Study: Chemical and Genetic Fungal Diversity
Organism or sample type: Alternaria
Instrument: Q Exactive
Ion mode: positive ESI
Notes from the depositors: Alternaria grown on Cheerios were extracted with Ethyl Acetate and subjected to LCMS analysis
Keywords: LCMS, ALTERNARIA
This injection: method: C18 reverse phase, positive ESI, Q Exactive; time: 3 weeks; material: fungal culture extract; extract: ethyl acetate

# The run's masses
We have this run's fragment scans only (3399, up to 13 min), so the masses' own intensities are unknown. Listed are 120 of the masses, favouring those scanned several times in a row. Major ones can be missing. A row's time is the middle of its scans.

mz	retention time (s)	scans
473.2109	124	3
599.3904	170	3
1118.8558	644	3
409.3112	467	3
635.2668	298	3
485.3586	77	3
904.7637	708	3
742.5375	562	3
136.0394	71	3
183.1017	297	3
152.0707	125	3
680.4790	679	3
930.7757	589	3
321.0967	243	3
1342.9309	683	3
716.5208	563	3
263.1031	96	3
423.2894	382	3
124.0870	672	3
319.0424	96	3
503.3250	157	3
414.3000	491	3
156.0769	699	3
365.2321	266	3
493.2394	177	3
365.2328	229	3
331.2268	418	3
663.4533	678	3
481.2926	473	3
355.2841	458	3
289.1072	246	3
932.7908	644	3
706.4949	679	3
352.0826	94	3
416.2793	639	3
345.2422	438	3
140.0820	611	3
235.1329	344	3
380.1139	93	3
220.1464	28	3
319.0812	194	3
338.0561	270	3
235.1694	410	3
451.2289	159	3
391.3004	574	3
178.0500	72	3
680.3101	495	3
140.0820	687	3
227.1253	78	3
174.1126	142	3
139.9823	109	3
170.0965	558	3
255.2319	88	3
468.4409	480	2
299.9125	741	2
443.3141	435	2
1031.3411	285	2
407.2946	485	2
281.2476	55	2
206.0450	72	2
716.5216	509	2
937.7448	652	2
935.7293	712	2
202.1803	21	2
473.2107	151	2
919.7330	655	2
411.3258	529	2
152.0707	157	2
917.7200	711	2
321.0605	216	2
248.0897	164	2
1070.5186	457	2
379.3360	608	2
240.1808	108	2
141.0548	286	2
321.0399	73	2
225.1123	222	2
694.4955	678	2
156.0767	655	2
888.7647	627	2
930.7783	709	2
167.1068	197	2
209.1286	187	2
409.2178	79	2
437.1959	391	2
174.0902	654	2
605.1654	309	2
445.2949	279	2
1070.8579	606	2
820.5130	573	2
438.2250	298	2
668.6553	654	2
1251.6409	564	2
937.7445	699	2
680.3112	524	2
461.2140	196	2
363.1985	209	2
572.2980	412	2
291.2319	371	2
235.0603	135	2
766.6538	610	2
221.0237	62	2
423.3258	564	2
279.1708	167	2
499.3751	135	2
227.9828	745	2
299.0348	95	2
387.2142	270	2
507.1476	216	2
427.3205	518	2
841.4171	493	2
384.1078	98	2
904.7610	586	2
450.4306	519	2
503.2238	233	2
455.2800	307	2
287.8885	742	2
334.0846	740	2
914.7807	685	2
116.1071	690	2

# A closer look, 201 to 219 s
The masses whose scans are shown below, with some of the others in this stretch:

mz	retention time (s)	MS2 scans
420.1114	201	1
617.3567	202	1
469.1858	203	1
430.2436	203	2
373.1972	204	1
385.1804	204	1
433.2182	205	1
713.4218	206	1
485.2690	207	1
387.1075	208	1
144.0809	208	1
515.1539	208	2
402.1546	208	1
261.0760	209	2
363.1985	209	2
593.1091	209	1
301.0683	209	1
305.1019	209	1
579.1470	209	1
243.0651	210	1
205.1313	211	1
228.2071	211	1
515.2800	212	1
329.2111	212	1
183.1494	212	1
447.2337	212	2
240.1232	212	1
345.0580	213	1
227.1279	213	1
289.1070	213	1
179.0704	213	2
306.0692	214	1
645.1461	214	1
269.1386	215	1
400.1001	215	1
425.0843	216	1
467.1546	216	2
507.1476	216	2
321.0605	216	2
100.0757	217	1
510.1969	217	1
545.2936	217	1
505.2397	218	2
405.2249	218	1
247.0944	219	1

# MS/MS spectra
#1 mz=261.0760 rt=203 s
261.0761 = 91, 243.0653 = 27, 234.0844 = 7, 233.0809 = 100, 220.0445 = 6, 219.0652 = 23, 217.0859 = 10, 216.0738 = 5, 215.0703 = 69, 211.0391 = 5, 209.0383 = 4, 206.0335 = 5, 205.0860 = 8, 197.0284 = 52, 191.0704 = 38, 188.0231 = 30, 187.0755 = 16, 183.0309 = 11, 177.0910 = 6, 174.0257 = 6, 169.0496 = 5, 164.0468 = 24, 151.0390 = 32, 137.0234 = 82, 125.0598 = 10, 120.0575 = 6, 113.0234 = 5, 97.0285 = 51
Ion C14H13O5+, likely [M+H]+ of C14H12O5; structure open.
Peaks: 97.0285 = C5H5O2+; 113.0234 = C5H5O3+; 125.0598 = C7H9O2+; 137.0234 = C7H5O3+; 151.0390 = C8H7O3+; 164.0468 = C9H8O3+•; 169.0496 = C8H9O4+; 177.0910 = C11H13O2+; 187.0755 = C12H11O2+; 191.0704 = C11H11O3+; 205.0860 = C12H13O3+; 211.0391 = C13H7O3+; 215.0703 = C13H11O3+; 217.0859 = C13H13O3+; 219.0652 = C12H11O4+; 233.0809 = C13H13O4+; 243.0653 = C14H11O4+; 261.0761 = C14H13O5+ (precursor)

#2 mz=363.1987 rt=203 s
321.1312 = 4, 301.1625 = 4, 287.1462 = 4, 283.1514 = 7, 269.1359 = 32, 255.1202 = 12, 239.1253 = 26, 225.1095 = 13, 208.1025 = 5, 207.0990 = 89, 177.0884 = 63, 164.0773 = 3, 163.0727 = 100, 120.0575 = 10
Ion C13H27N6O6+, likely [M+H]+ of C13H26N6O6; structure open. Class: Organonitrogen compounds.
Peaks: 163.0727 = C6H7N6+; 177.0884 = C7H9N6+; 269.1359 = C10H17N6O3+; 283.1514 = C11H19N6O3+; 287.1462 = C10H19N6O4+
Chance of each structure for C13H26N6O6 [M+H]+: COCN(CO)c1nc(N(CO)COC)nc(N(COC)COC)n1 (0.46); COCN(COC)c1nc(N(CO)CO)nc(N(COC)COC)n1 (0.23); other (0.31)

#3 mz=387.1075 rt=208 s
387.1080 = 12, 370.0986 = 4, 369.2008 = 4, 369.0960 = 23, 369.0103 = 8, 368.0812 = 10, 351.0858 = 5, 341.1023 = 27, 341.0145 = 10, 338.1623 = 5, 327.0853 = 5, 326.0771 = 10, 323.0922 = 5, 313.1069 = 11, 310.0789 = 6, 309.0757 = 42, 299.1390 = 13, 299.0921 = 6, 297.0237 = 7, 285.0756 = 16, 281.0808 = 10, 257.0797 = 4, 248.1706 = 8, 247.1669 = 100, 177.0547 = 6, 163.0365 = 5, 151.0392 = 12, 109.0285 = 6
Composition C20H19O8+; not identified further.
Peaks: 109.0285 = C6H5O2+; 151.0392 = C8H7O3+; 177.0547 = C10H9O3+; 281.0808 = C17H13O4+; 285.0756 = C16H13O5+; 299.0921 = C17H15O5+; 309.0757 = C18H13O5+; 313.1069 = C18H17O5+; 323.0922 = C19H15O5+; 341.1023 = C19H17O6+; 351.0858 = C20H15O6+; 369.0960 = C20H17O7+; 387.1080 = C20H19O8+ (precursor)

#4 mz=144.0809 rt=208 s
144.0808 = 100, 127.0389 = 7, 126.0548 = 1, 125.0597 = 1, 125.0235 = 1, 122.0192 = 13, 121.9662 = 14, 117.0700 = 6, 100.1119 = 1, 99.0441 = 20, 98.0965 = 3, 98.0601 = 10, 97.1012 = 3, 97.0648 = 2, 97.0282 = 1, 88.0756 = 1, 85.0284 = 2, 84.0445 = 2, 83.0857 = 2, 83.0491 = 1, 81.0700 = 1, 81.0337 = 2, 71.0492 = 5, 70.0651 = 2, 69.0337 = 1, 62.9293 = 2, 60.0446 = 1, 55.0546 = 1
Composition C10H10N+; not identified further. A better scan would help confirm this.

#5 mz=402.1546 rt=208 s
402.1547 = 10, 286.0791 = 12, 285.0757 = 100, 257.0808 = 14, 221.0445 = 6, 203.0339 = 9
Ion formula probably C21H24NO7+.
Peaks: 203.0339 = C11H7O4+; 221.0445 = C11H9O5+; 257.0808 = C15H13O4+; 285.0757 = C16H13O5+; 402.1547 = C21H24NO7+ (precursor)

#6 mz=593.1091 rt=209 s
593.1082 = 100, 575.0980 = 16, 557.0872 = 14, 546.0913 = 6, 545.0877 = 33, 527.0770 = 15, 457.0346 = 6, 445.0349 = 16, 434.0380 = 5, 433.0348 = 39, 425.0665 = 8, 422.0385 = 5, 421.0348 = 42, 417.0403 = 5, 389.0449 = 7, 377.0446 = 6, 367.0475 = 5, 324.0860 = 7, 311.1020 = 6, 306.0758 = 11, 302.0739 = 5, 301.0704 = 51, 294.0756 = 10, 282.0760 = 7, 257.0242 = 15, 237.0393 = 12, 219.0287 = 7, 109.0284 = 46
Neutral losses: H2O to 575.0980, 2 H2O to 557.0872. Small ions: 109.0284 C6H5O2+. Tentative formulas, best first: C21H25N2O18+, score 0.24. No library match.

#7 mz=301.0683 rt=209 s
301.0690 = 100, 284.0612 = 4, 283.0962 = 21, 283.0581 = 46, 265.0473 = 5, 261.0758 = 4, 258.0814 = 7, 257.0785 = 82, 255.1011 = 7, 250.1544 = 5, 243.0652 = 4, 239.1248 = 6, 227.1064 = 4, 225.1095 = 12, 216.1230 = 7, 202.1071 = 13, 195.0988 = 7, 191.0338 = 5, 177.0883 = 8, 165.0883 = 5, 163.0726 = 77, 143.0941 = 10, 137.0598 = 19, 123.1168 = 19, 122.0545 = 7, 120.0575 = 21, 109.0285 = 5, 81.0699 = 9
Ion C14H14NaO6+, likely [M+Na]+ of C14H14O6; structure open.
Peaks: 81.0699 = C6H9+; 109.0285 = C6H5O2+; 120.0575 = C8H8O+•; 137.0598 = C8H9O2+; 191.0338 = C10H7O4+; 243.0652 = C14H11O4+; 257.0785 = C13H14NaO4+; 261.0758 = C14H13O5+; 283.0581 = C14H12NaO5+; 301.0690 = C14H14NaO6+ (precursor)

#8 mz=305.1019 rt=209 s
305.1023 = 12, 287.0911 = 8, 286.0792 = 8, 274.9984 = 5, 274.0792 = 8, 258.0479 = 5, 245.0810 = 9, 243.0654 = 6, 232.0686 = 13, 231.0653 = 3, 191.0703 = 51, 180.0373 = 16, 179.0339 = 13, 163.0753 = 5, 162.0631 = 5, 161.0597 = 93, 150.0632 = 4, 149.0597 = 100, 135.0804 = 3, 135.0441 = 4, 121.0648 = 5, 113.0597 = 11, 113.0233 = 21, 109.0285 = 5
Ion C16H17O6+, likely [M+H]+ of C16H16O6; structure open.
Peaks: 109.0285 = C6H5O2+; 113.0233 = C5H5O3+; 113.0597 = C6H9O2+; 121.0648 = C8H9O+; 135.0441 = C8H7O2+; 149.0597 = C9H9O2+; 161.0597 = C10H9O2+; 163.0753 = C10H11O2+; 179.0339 = C9H7O4+; 191.0703 = C11H11O3+; 243.0654 = C14H11O4+; 245.0810 = C14H13O4+; 287.0911 = C16H15O5+; 305.1023 = C16H17O6+ (precursor)

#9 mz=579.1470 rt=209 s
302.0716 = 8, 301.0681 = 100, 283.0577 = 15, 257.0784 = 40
Composition C28H28NaO12+; not identified further.
Peaks: 257.0784 = C13H14NaO4+; 283.0577 = C14H12NaO5+; 301.0681 = C14H14NaO6+

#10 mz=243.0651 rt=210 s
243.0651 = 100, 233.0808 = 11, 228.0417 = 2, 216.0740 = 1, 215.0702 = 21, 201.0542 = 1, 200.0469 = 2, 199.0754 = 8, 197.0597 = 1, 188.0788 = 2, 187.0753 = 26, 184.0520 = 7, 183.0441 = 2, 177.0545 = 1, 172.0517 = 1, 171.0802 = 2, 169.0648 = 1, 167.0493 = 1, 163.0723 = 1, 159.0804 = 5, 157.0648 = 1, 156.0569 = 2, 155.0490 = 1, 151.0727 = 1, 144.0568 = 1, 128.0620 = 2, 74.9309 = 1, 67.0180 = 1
Comes out with scan 1, and the two masses fit one molecule, C14H12O5, as [M+H]+ there and [M+H-H2O]+ here. So this ion is probably C14H11O4+.
Peaks: 67.0180 = C4H3O+; 155.0490 = C11H7O+; 159.0804 = C11H11O+; 167.0493 = C12H7O+; 171.0802 = C12H11O+; 177.0545 = C10H9O3+; 183.0441 = C12H7O2+; 184.0520 = C12H8O2+•; 187.0753 = C12H11O2+; 199.0754 = C13H11O2+; 201.0542 = C12H9O3+; 215.0702 = C13H11O3+; 243.0651 = C14H11O4+ (precursor)

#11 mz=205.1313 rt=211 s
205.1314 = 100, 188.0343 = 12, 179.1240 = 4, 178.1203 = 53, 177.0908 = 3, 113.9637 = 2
Composition C10H18N2NaO+; not identified further. A better scan would help confirm this.
Peaks: 178.1203 = C9H17NNaO+; 205.1314 = C10H18N2NaO+ (precursor)

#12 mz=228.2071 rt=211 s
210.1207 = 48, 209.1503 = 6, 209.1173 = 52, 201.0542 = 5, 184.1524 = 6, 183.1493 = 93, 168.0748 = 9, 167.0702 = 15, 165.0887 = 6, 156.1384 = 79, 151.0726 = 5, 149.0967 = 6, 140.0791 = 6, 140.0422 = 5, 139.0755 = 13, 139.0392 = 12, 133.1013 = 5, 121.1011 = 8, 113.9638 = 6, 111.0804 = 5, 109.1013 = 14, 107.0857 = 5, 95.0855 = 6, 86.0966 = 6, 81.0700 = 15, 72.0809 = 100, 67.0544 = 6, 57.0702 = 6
Composition C12H26N3O+; not identified further. A better scan would help confirm this.
Peaks: 57.0702 = C4H9+; 67.0544 = C5H7+; 72.0809 = C4H10N+; 81.0700 = C6H9+; 86.0966 = C5H12N+; 95.0855 = C7H11+; 107.0857 = C8H11+; 109.1013 = C8H13+; 111.0804 = C7H11O+; 121.1011 = C9H13+; 156.1384 = C9H18NO+; 183.1493 = C10H19N2O+

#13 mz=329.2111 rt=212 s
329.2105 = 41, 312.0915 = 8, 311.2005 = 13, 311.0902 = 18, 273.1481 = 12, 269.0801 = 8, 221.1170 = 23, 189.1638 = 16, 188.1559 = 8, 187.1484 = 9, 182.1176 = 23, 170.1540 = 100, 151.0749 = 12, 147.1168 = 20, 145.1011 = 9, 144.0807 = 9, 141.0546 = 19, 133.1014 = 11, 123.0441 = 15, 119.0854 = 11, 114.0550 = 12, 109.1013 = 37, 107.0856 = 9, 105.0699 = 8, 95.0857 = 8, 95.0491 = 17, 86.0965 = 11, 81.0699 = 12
Neutral losses: H2O to 311.2005, C4H8 to 273.1481. Small ions: 170.1540 C10H20NO+, 147.1168 C11H15+, 145.1011 C11H13+, 141.0546 C7H9O3+, 133.1014 C10H13+, 123.0441 C7H7O2+, 119.0854 C9H11+, 114.0550 C5H8NO2+, 109.1013 C8H13+, 107.0856 C8H11+, 105.0699 C8H9+, 95.0857 C7H11+, 95.0491 C6H7O+, 86.0965 C5H12N+, 81.0699 C6H9+. Formula: undetermined. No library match.

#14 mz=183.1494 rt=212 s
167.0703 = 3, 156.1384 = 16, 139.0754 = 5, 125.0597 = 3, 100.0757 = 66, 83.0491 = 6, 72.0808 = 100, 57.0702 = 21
Composition C10H19N2O+; not identified further.
Peaks: 57.0702 = C4H9+; 72.0808 = C4H10N+; 83.0491 = C5H7O+; 100.0757 = C5H10NO+; 156.1384 = C9H18NO+

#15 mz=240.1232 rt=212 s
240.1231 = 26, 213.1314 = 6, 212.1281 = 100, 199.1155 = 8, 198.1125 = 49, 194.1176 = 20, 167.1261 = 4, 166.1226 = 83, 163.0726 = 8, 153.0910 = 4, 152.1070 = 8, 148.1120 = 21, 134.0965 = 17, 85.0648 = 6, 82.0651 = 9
Composition C12H18NO4+; not identified further.
Peaks: 82.0651 = C5H8N+; 85.0648 = C5H9O+; 134.0965 = C9H12N+; 148.1120 = C10H14N+; 152.1070 = C9H14NO+; 153.0910 = C9H13O2+; 166.1226 = C10H16NO+; 194.1176 = C11H16NO2+; 198.1125 = C10H16NO3+; 212.1281 = C11H18NO3+; 240.1231 = C12H18NO4+ (precursor)

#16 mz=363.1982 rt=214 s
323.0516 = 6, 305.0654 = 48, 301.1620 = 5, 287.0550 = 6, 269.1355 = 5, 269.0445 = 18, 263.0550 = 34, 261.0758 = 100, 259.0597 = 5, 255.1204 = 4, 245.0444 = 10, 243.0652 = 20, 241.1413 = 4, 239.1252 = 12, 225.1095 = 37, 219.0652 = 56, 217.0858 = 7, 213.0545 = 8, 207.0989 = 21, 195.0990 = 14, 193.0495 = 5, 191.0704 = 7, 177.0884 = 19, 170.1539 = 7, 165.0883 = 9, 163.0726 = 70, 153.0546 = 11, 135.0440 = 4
Ion formula probably C13H27N6O6+. A better scan would help confirm this.

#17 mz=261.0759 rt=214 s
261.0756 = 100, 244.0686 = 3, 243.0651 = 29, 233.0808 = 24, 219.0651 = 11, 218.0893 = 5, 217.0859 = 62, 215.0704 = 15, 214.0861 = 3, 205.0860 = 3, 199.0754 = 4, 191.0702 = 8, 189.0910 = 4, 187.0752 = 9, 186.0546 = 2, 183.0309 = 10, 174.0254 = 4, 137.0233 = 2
Composition C14H13O5+; not identified further.
Peaks: 187.0752 = C12H11O2+; 189.0910 = C12H13O2+; 191.0702 = C11H11O3+; 199.0754 = C13H11O2+; 205.0860 = C12H13O3+; 215.0704 = C13H11O3+; 217.0859 = C13H13O3+; 219.0651 = C12H11O4+; 233.0808 = C13H13O4+; 243.0651 = C14H11O4+; 261.0756 = C14H13O5+ (precursor)

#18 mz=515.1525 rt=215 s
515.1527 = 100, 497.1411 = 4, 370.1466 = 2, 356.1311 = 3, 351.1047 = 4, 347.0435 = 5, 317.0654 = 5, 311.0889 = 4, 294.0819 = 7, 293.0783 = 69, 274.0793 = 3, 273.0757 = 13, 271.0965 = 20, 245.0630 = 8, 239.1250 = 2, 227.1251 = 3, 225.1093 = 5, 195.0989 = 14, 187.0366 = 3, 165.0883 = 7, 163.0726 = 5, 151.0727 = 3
Ion C24H28NaO11+, likely [M+Na]+ of C24H28O11; structure open.
Peaks: 151.0727 = C7H12NaO2+; 163.0726 = C8H12NaO2+; 165.0883 = C8H14NaO2+; 187.0366 = C9H8NaO3+; 195.0989 = C9H16NaO3+; 225.1093 = C10H18NaO4+; 227.1251 = C10H20NaO4+; 245.0630 = C8H14NaO7+; 271.0965 = C16H15O4+; 273.0757 = C15H13O5+; 293.0783 = C16H14NaO4+; 311.0889 = C16H16NaO5+; 317.0654 = C16H13O7+; 351.1047 = C15H20NaO8+; 497.1411 = C24H26NaO10+; 515.1527 = C24H28NaO11+ (precursor)

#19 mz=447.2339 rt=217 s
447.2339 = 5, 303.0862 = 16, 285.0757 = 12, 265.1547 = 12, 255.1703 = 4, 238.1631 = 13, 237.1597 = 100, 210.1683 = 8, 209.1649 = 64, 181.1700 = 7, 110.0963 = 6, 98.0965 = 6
Ion formula probably C20H35N2O9+. Another ion of the same compound would help confirm this.
Peaks: 98.0965 = C6H12N+; 110.0963 = C7H12N+; 181.1700 = C11H21N2+; 209.1649 = C12H21N2O+; 237.1597 = C13H21N2O2+; 265.1547 = C14H21N2O3+; 447.2339 = C20H35N2O9+ (precursor)

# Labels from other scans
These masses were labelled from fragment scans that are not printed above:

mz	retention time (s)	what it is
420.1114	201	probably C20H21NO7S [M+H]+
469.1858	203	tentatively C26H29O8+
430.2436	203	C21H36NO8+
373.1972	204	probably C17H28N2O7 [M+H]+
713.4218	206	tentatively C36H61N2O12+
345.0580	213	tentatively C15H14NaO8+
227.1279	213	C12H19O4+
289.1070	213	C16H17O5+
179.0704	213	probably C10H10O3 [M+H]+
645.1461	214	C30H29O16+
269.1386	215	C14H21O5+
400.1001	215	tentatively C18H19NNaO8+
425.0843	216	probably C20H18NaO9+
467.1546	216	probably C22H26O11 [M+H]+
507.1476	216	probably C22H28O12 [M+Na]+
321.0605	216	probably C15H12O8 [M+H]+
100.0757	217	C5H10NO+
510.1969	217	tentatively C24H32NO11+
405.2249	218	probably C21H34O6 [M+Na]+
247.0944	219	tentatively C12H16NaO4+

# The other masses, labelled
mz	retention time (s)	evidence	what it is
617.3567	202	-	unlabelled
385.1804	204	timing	probably [M+Na]+ of the molecule that gives 363.1985 (C13H26N6O6)
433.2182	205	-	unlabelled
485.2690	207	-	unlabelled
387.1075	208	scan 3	C20H19O8+
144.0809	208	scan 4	probably C10H10N+
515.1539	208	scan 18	probably C24H28O11 [M+Na]+
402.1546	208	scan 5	tentatively C21H24NO7+
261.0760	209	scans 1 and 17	probably C14H12O5 [M+H]+
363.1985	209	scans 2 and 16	probably C13H26N6O6 [M+H]+
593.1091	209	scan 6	unlabelled
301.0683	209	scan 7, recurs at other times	probably C14H14O6 [M+Na]+ (perhaps background, or a peak's tail)
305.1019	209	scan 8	probably C16H16O6 [M+H]+
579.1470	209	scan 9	C28H28NaO12+
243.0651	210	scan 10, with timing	probably [M+H-H2O]+ of the molecule that gives 261.0760 (C14H12O5)
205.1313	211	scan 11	probably C10H18N2NaO+
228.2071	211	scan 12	probably C12H26N3O+
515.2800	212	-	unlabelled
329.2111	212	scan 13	unlabelled
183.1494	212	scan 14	C10H19N2O+
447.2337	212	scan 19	tentatively C20H35N2O9+
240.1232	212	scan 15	C12H18NO4+
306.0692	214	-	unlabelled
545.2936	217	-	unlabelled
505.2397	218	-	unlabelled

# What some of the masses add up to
- At 209 s, 2 masses probably come from one molecule, C14H12O5: 261.0760 [M+H]+ and 243.0651 [M+H-H2O]+.
- At 209 s, 2 masses probably come from one molecule, C13H26N6O6: 363.1985 [M+H]+ and 385.1804 [M+Na]+.